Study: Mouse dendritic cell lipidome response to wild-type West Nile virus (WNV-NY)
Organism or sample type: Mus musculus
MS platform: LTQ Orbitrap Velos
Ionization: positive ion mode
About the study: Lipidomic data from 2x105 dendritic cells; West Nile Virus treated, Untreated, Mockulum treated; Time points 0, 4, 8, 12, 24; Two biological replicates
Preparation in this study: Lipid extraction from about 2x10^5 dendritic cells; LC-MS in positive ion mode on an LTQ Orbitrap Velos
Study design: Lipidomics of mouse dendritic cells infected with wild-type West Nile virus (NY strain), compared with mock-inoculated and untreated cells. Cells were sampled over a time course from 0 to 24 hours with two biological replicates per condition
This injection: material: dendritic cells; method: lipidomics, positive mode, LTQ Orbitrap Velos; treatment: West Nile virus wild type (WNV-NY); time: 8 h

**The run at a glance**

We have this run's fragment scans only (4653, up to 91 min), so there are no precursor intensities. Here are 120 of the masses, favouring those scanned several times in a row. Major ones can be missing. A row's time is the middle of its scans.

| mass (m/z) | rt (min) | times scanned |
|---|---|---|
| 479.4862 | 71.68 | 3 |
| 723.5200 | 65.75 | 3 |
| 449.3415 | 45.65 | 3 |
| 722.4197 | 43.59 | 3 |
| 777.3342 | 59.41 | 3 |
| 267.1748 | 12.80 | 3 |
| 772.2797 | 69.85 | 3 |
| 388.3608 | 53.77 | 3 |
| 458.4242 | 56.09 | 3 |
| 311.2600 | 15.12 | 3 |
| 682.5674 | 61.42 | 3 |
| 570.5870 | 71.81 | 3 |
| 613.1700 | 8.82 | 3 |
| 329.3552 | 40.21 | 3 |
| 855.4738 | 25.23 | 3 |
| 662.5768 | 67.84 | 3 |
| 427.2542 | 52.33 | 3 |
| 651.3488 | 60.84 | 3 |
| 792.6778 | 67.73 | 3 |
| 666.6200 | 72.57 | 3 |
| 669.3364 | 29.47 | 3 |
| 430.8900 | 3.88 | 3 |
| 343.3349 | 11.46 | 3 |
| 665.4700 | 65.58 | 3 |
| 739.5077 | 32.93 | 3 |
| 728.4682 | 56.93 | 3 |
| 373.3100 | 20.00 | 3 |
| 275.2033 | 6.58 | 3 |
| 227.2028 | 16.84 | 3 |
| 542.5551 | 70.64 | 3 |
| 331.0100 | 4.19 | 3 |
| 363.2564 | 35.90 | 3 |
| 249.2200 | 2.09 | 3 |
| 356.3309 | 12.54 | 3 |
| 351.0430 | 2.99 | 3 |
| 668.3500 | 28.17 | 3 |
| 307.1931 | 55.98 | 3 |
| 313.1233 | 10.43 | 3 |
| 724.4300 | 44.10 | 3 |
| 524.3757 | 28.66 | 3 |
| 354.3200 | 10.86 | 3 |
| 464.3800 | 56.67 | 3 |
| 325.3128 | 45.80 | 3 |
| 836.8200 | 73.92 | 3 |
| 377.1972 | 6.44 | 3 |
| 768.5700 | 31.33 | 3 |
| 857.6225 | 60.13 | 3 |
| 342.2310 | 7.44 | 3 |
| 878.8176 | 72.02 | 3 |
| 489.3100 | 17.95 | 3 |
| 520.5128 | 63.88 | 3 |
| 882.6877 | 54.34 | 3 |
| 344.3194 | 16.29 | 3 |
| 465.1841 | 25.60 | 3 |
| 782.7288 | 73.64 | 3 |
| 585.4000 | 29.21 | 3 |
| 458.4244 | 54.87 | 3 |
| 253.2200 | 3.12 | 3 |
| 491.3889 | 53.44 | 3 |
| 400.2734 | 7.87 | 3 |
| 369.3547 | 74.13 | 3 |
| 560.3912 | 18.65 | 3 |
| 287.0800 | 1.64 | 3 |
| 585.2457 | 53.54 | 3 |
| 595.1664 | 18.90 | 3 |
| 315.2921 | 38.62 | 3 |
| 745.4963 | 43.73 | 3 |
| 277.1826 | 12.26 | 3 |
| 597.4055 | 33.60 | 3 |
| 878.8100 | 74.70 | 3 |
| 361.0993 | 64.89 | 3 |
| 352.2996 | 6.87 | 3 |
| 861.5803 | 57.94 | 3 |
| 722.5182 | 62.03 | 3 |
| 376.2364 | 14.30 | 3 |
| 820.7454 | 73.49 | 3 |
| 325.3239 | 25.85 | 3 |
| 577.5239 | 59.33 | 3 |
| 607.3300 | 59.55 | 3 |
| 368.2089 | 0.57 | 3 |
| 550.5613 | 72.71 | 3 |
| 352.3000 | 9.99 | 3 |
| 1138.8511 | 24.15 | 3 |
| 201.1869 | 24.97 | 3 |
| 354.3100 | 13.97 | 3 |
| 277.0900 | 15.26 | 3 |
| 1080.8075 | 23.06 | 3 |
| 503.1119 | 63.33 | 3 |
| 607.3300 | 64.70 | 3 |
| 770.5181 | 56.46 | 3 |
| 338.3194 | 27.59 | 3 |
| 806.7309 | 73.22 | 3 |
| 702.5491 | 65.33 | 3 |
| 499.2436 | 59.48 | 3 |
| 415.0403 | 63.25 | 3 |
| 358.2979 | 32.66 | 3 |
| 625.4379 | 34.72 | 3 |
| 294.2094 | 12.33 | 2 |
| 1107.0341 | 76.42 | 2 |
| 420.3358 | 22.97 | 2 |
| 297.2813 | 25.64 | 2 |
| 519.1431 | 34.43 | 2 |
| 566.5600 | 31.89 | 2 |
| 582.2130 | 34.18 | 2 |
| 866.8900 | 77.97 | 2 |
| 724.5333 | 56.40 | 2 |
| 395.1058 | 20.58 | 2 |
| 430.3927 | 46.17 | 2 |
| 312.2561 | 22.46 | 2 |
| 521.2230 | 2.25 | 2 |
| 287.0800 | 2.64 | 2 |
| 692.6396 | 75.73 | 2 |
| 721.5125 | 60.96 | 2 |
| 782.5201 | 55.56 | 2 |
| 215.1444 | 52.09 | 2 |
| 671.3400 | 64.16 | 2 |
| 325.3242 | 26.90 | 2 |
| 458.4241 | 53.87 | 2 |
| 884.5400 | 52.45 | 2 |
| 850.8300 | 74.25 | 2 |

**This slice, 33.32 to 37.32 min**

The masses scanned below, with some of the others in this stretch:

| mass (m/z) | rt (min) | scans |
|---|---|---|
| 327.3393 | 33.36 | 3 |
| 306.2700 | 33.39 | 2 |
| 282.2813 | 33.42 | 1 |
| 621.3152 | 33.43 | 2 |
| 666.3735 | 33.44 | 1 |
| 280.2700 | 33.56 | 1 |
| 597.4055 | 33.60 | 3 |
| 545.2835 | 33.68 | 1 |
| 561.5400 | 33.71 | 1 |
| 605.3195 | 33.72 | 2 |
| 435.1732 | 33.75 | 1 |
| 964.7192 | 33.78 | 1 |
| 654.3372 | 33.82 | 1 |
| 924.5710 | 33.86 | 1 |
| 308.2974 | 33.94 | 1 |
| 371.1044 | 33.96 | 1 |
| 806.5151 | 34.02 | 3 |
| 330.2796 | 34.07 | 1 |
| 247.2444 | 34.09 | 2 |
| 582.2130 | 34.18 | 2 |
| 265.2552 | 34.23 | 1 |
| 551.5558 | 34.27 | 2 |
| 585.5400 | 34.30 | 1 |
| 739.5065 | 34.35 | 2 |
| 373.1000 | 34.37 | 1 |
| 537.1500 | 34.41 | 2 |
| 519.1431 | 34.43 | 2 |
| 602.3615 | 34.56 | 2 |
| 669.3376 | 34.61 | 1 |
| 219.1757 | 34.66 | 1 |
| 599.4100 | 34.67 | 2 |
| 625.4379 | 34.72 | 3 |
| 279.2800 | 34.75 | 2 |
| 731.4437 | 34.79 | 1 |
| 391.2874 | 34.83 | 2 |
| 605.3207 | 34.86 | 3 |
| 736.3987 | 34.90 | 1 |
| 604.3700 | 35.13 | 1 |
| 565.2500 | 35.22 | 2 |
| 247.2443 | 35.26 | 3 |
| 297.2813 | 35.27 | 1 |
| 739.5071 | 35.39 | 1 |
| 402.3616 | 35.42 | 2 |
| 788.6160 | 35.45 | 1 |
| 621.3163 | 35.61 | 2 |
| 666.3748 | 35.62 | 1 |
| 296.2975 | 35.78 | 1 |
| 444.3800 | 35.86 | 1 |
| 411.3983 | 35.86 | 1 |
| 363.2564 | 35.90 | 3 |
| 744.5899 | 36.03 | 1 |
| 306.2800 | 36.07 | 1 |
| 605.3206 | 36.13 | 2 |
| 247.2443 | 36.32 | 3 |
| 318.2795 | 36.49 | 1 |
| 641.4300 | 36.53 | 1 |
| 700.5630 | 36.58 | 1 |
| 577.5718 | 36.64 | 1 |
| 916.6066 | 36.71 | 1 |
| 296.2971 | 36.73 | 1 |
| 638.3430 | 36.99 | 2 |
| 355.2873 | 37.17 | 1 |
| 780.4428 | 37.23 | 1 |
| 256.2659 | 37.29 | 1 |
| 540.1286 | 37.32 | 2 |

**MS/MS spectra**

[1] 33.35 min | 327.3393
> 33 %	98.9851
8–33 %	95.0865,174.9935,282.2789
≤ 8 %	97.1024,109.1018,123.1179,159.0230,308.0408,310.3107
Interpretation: The ion is C20H43N2O+. This scan alone may not settle the call.

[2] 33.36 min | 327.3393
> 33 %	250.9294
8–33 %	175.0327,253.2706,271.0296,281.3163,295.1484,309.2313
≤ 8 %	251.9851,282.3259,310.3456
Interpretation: The ion is C20H43N2O+. This scan alone may not settle the call. Much of the strong signal is not assigned to this ion.

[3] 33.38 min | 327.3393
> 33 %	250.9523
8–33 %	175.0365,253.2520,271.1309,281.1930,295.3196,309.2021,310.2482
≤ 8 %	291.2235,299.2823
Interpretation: The ion is C20H43N2O+. This scan alone may not settle the call. Much of the strong signal is not assigned to this ion.

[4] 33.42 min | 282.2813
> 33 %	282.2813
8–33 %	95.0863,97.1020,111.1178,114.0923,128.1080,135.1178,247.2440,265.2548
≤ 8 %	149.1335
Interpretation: A weak lead: FA 18:1 amide, C18H35NO, [M+H]+. Estimated probability 0.53.
Fragment ions: 282.2813 = C18H36NO+ precursor; 265.2548 = C18H33O+ (NH3 lost); 247.2440 = C18H31+ (H2O + NH3 lost); 149.1335 = C11H17+; 135.1178 = C10H15+; 128.1080 = C7H14NO+; 114.0923 = C6H12NO+; 111.1178 = C8H15+; 97.1020 = C7H13+; 95.0863 = C7H11+

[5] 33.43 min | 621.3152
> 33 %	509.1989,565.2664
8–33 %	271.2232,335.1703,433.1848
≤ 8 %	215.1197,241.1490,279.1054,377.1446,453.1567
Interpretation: The ion is C33H51O7P2+. This scan alone may not settle the call.

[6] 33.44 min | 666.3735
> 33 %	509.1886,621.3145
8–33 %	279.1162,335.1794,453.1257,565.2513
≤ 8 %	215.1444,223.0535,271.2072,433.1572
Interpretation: Neutral losses: C2H7N to 621.3145. Ranked ion formulas (unconfirmed): C29H57NNaO14+, score 0.09. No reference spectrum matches.

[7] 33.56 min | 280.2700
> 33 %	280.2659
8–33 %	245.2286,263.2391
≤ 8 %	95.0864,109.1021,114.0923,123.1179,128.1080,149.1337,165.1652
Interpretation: No formula scored well. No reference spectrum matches.

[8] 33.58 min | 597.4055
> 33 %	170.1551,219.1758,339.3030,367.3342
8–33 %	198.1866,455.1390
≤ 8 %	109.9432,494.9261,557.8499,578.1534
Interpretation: Small ions: 170.1551 C10H20NO+. Ranked ion formulas (unconfirmed): C34H53N4O5+, score 0.12. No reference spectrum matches.

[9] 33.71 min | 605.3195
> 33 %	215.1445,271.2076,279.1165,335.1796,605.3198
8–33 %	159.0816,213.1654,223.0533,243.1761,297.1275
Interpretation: Putatively Bis (2,4-di-tert-butylphenyl) pentaerythritol diphosphite (C33H50O6P2, [M+H]+): CC(C)(C)c1ccc(OP2OCC3(CO2)COP(Oc2ccc(C(C)(C)C)cc2C(C)(C)C)OC3)c(C(C)(C)C)c1.
Fragment ions: 605.3198 = C33H51O6P2+ precursor; 335.1796 = C19H28O3P+; 279.1165 = C15H20O3P+; 271.2076 = C19H27O+; 243.1761 = C17H23O+; 223.0533 = C11H12O3P+; 215.1445 = C15H19O+; 213.1654 = C16H21+; 159.0816 = C11H11O+

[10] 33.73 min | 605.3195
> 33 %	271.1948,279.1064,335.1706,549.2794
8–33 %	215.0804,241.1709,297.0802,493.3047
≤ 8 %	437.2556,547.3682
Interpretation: The ion is C33H51O6P2+. This scan alone may not settle the call.

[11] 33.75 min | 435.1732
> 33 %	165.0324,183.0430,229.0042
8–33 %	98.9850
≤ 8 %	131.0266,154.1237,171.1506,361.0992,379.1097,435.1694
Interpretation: Ion C19H33O7P2+, likely [M+H]+ of C19H32O7P2; structure open. Estimated probability 0.80.
Chance of each structure for C19H32O7P2 [M+H]+: CC(C)(C)c1ccc(OP2OCC(CO)(COP(O)O)CO2)c(C(C)(C)C)c1 (in silico) (18%); something else (82%)
Fragment ions: 435.1694 = C19H33O7P2+ precursor; 361.0992 = C15H23O6P2+ (C4H10O lost); 229.0042 = C5H11O6P2+; 165.0324 = C5H10O4P+; 98.9850 = H4O4P+

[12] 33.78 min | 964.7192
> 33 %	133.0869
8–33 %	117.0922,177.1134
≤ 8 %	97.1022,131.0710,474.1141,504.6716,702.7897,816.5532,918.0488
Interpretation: Tentatively CCCCCCCCCCCCCCCCOCCOCCOCCOCCOCCOCCOCCOCCOCCOCCOCCOCCOCCOCCOCCOCCO or a related isomer (C48H98O17, [M+NH4]+). Estimated probability 0.51. Class: Organooxygen compounds.
Chance of each structure for C48H98O17 [M+NH4]+: CCCCCCCCCCCCCCCCOCCOCCOCCOCCOCCOCCOCCOCCOCCOCCOCCOCCOCCOCCOCCOCCO (28%); something else (72%)
Fragment ions: 177.1134 = C8H17O4+; 133.0869 = C6H13O3+; 131.0710 = C6H11O3+; 117.0922 = C6H13O2+; 97.1022 = C7H13+

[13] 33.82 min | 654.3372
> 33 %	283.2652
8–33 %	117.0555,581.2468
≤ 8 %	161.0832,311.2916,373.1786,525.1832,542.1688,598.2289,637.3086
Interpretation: Tentative composition C33H54NO8P2+. This spectrum alone may not be enough to confirm it. Estimated probability 0.53.
Chance of each structure for C33H50O8P2 [M+NH4]+: CC(C)(C)c1ccc(OP2(=O)OCC3(CO2)COP(=O)(Oc2ccc(C(C)(C)C)cc2C(C)(C)C)OC3)c(C(C)(C)C)c1 (25%); something else (75%)
Fragment ions: 637.3086 = C33H51O8P2+ (NH3 lost); 581.2468 = C29H43O8P2+ (C4H11N lost); 283.2652 = C18H35O2+; 117.0555 = C5H9O3+

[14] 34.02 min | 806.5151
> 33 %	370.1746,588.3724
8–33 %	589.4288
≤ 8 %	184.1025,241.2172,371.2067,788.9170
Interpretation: Ion C48H69N3NaO6+, likely [M+Na]+ of C48H69N3O6; structure open. Estimated probability 0.75. Class: Benzene and substituted derivatives. This scan alone may not settle the call.
Fragment ions: 370.1746 = C29H22+•

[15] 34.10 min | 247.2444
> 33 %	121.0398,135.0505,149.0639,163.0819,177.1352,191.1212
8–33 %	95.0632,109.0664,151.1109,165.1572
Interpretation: The ion is C18H31+. This scan alone may not settle the call. Much of the strong signal is not assigned to this ion.

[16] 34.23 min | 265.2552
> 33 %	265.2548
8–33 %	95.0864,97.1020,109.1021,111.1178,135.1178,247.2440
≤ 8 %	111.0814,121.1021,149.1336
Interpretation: The ion is C18H33O+. Estimated probability 1.00. Class: Fatty Acyls.
Fragment ions: 265.2548 = C18H33O+ precursor; 247.2440 = C18H31+ (H2O lost); 149.1336 = C11H17+; 135.1178 = C10H15+; 121.1021 = C9H13+; 111.1178 = C8H15+; 111.0814 = C7H11O+; 109.1021 = C8H13+; 97.1020 = C7H13+; 95.0864 = C7H11+

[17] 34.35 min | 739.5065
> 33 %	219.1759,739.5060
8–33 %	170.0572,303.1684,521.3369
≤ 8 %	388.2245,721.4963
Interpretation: Small ions: 170.0572 C6H8N3O3+. Ranked ion formulas (unconfirmed): C42H67N4O7+, score 0.26. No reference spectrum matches.

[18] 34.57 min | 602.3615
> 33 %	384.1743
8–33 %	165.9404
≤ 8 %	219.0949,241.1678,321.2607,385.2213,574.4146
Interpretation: The ion is C34H49N3NaO5+. This scan alone may not settle the call.

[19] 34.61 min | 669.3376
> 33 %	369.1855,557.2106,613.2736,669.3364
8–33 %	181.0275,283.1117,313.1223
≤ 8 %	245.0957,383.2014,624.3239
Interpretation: Neutral losses: C4H8 to 613.2736. Ranked ion formulas (unconfirmed): C41H46N2NaO5+, score 0.11. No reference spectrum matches.

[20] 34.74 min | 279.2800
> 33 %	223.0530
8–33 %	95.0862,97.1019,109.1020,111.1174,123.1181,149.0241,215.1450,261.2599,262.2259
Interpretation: Small ions: 123.1181 C9H15+, 111.1174 C8H15+, 109.1020 C8H13+, 97.1019 C7H13+, 95.0862 C7H11+. No formula scored well. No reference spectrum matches.

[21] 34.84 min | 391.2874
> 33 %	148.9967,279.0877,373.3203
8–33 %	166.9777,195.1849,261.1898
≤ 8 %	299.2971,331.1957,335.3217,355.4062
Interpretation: Tentative composition C24H39O4+. Much of the strong signal is not assigned to this ion.

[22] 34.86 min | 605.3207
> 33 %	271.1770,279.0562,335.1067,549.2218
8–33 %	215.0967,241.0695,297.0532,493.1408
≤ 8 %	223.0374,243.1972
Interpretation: The ion is C33H51O6P2+. This scan alone may not settle the call.

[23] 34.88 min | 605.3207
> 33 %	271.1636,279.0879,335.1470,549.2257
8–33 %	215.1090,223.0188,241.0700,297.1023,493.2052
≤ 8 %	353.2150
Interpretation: The ion is C33H51O6P2+. This scan alone may not settle the call.

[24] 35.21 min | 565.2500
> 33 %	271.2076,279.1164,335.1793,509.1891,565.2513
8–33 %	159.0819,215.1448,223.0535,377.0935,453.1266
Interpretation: Tentative composition C29H43O7P2+. Estimated probability 0.58.
Fragment ions: 565.2513 = C29H43O7P2+ precursor; 509.1891 = C25H35O7P2+ (C4H8 lost); 453.1266 = C21H27O7P2+; 377.0935 = C15H23O7P2+; 335.1793 = C19H28O3P+; 279.1164 = C15H20O3P+; 271.2076 = C19H27O+; 223.0535 = C11H12O3P+; 215.1448 = C15H19O+; 159.0819 = C11H11O+

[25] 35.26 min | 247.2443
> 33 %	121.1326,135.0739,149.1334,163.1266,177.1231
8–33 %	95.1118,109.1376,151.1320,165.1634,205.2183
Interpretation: The ion is C18H31+. This scan alone may not settle the call. Much of the strong signal is not assigned to this ion.

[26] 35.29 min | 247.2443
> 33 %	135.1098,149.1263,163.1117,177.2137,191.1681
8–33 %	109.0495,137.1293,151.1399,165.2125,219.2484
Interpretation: The ion is C18H31+. This scan alone may not settle the call. Much of the strong signal is not assigned to this ion.

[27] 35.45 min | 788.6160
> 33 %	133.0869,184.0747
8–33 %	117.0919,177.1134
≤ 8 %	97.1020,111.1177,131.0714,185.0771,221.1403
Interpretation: Small ions: 133.0869 C6H13O3+, 117.0919 C6H13O2+, 111.1177 C8H15+, 97.1020 C7H13+. No formula scored well. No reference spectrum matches.

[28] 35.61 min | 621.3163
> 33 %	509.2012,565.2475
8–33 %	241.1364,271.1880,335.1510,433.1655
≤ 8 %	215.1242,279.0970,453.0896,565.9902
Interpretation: The ion is C33H51O7P2+. This scan alone may not settle the call.

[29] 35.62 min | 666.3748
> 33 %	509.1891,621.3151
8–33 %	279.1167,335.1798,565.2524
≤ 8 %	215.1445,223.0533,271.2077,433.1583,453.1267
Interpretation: Neutral losses: C2H7N to 621.3151. Ranked ion formulas (unconfirmed): C35H58NO7P2+, score 0.32. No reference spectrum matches.

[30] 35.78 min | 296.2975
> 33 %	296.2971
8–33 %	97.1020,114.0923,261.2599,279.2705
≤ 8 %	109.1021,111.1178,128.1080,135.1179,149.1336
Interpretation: The ion is C19H38NO+. Estimated probability 1.00.
Fragment ions: 296.2971 = C19H38NO+ precursor; 279.2705 = C19H35O+ (NH3 lost); 261.2599 = C19H33+ (H2O + NH3 lost); 149.1336 = C11H17+; 135.1179 = C10H15+; 128.1080 = C7H14NO+; 114.0923 = C6H12NO+; 111.1178 = C8H15+; 109.1021 = C8H13+; 97.1020 = C7H13+

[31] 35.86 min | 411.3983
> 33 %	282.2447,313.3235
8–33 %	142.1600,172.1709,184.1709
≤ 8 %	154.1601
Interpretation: Ion C25H51N2O2+, likely [M+H]+ of C25H50N2O2; structure open. Estimated probability 0.72. Class: Fatty Acyls.
Fragment ions: 313.3235 = C19H41N2O+ (C6H10O lost); 282.2447 = C17H32NO2+; 184.1709 = C11H22NO+; 172.1709 = C10H22NO+; 142.1600 = C9H20N+

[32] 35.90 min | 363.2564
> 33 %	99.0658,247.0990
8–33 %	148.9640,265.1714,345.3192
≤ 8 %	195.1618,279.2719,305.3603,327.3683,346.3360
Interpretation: The ion is C22H35O4+. This scan alone may not settle the call. Much of the strong signal is not assigned to this ion.

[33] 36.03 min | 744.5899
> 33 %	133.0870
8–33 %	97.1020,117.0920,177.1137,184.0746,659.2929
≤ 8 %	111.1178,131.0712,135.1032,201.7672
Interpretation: Tentatively CCCCCCCCCCCCCCCCOCCOCCOCCOCCOCCOCCOCCOCCOCCOCCOCCO or a related isomer (C38H78O12, [M+NH4]+). Estimated probability 0.68.
Fragment ions: 177.1137 = C8H17O4+; 133.0870 = C6H13O3+; 117.0920 = C6H13O2+; 111.1178 = C8H15+; 97.1020 = C7H13+

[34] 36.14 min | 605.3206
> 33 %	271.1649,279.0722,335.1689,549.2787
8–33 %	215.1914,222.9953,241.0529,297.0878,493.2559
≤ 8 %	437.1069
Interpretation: The ion is C33H51O6P2+. This scan alone may not settle the call.

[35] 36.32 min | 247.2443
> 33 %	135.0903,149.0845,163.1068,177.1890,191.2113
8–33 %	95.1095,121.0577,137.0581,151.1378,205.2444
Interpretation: The ion is C18H31+. This scan alone may not settle the call. Much of the strong signal is not assigned to this ion.

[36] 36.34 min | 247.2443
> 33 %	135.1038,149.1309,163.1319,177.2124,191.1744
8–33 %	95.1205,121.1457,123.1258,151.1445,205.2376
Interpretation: The ion is C18H31+. This scan alone may not settle the call. Much of the strong signal is not assigned to this ion.

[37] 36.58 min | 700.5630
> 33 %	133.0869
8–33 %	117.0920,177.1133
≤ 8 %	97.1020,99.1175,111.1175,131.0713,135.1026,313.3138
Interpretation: Tentatively CCCCCCCCCCCCCCCCOCCOCCOCCOCCOCCOCCOCCOCCOCCOCCO or a related isomer (C36H74O11, [M+NH4]+). Estimated probability 0.52. Class: Organooxygen compounds.
Chance of each structure for C36H74O11 [M+NH4]+: CCCCCCCCCCCCCCCCOCCOCCOCCOCCOCCOCCOCCOCCOCCOCCO (31%); something else (69%)
Fragment ions: 177.1133 = C8H17O4+; 133.0869 = C6H13O3+; 117.0920 = C6H13O2+; 111.1175 = C8H15+; 97.1020 = C7H13+

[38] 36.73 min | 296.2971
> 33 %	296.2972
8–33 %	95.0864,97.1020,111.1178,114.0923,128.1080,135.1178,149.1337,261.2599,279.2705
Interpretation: The ion is C19H38NO+. Estimated probability 0.99.
Fragment ions: 296.2972 = C19H38NO+ precursor; 279.2705 = C19H35O+ (NH3 lost); 261.2599 = C19H33+ (H2O + NH3 lost); 149.1337 = C11H17+; 135.1178 = C10H15+; 128.1080 = C7H14NO+; 114.0923 = C6H12NO+; 111.1178 = C8H15+; 97.1020 = C7H13+; 95.0864 = C7H11+

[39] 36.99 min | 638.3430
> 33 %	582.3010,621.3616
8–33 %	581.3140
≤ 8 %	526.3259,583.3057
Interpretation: Tentative composition C33H54NO7P2+. This ion alone may not settle the call. Much of the strong signal is not assigned to this ion.

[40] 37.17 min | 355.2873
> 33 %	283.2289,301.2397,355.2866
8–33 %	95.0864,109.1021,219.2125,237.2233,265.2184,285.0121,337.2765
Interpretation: The ion is C21H39O4+. Estimated probability 0.96.
Chance of each structure for C21H38O4 [M+H]+: 1,6-dioxacyclotricosane-7,23-dione, O=C1CCCCCCCCCCCCCCCC(=O)OCCCCO1 (13%); something else (87%)
Fragment ions: 355.2866 = C21H39O4+ precursor; 337.2765 = C21H37O3+ (H2O lost); 301.2397 = C17H33O4+ (C4H6 lost); 283.2289 = C17H31O3+ (C4H8O lost); 265.2184 = C17H29O2+ (C4H10O2 lost); 237.2233 = C16H29O+; 219.2125 = C16H27+; 109.1021 = C8H13+; 95.0864 = C7H11+

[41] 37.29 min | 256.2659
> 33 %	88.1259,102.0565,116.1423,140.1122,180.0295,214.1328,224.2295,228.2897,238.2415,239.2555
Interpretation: Tentative composition C16H34NO+.

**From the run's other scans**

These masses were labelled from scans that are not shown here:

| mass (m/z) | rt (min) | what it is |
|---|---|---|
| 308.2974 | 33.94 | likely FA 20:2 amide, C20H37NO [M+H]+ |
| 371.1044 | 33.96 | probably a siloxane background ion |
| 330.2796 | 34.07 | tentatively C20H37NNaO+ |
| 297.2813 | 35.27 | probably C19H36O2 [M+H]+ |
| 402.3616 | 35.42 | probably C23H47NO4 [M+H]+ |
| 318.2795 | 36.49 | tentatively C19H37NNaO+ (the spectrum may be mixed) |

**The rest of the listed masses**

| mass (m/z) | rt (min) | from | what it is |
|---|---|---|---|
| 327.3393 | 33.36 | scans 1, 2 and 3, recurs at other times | probably C20H43N2O+ (perhaps background, or a peak's tail) |
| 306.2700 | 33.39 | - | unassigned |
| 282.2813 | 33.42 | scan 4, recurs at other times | tentatively FA 18:1 amide, C18H35NO [M+H]+, usually a lab contaminant (perhaps background, or a peak's tail) |
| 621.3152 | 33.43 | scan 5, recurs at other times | probably C33H51O7P2+ (perhaps background, or a peak's tail) |
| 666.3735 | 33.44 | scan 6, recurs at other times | unassigned (perhaps background, or a peak's tail) |
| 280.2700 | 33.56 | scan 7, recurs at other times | unassigned (perhaps background, or a peak's tail) |
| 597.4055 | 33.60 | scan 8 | unassigned |
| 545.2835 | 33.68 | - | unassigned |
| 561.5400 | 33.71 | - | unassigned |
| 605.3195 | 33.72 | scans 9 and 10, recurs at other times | putatively Bis (2,4-di-tert-butylphenyl) pentaerythritol diphosphite, C33H50O6P2 [M+H]+, usually a lab contaminant (perhaps background, or a peak's tail) |
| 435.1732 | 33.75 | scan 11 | probably C19H32O7P2 [M+H]+ |
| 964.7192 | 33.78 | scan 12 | tentatively CCCCCCCCCCCCCCCCOCCOCCOCCOCCOCCOCCOCCOCCOCCOCCOCCOCCOCCOCCOCCOCCO or an isomer, C48H98O17 [M+NH4]+, usually a lab contaminant |
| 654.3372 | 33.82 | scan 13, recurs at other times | tentatively C33H54NO8P2+ (perhaps background, or a peak's tail) |
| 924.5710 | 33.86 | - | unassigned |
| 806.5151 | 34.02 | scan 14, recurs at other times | probably C48H69N3O6 [M+Na]+ (perhaps background, or a peak's tail) |
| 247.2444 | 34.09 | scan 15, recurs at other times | probably C18H31+ (the spectrum may be mixed) (perhaps background, or a peak's tail) |
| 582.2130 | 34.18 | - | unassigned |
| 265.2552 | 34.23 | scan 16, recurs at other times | C18H33O+ (perhaps background, or a peak's tail) |
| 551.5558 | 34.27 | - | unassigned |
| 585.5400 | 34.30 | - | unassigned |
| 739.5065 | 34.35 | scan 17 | unassigned |
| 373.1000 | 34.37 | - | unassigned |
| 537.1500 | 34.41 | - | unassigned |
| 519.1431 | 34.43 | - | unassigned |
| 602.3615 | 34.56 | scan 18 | probably C34H49N3NaO5+ |
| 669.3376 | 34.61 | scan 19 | unassigned |
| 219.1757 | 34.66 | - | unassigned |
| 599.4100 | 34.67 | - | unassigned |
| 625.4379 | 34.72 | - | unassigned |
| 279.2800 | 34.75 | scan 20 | unassigned |
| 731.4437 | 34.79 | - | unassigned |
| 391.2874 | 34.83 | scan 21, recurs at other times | tentatively C24H39O4+ (the spectrum may be mixed) (perhaps background, or a peak's tail) |
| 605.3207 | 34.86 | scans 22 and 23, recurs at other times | probably C33H51O6P2+ (perhaps background, or a peak's tail) |
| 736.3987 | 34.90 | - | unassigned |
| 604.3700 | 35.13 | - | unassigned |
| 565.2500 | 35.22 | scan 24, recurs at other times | tentatively C29H43O7P2+ (perhaps background, or a peak's tail) |
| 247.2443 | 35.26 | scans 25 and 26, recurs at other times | probably C18H31+ (the spectrum may be mixed) (perhaps background, or a peak's tail) |
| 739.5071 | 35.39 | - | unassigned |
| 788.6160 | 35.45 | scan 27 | unassigned |
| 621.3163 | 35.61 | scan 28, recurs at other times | probably C33H51O7P2+ (perhaps background, or a peak's tail) |
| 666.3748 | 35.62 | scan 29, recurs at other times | unassigned (perhaps background, or a peak's tail) |
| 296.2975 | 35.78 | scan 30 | C19H38NO+ |
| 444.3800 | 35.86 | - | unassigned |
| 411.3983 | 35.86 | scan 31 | probably C25H50N2O2 [M+H]+ |
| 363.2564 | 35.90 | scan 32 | probably C22H35O4+ (the spectrum may be mixed) |
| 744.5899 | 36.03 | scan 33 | tentatively CCCCCCCCCCCCCCCCOCCOCCOCCOCCOCCOCCOCCOCCOCCOCCOCCO or an isomer, C38H78O12 [M+NH4]+, usually a lab contaminant |
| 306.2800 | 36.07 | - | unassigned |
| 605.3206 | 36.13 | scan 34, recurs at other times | probably C33H51O6P2+ (perhaps background, or a peak's tail) |
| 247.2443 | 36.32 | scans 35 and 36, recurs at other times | probably C18H31+ (the spectrum may be mixed) (perhaps background, or a peak's tail) |
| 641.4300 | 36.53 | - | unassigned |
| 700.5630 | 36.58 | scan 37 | tentatively CCCCCCCCCCCCCCCCOCCOCCOCCOCCOCCOCCOCCOCCOCCOCCO or an isomer, C36H74O11 [M+NH4]+, usually a lab contaminant |
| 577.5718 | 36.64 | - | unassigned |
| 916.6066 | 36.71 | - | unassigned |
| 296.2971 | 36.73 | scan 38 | C19H38NO+ |
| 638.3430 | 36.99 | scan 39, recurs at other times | tentatively C33H54NO7P2+ (the spectrum may be mixed) (perhaps background, or a peak's tail) |
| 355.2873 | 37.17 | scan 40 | C21H39O4+ |
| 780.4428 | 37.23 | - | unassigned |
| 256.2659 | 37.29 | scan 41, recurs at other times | tentatively C16H34NO+ (perhaps background, or a peak's tail) |
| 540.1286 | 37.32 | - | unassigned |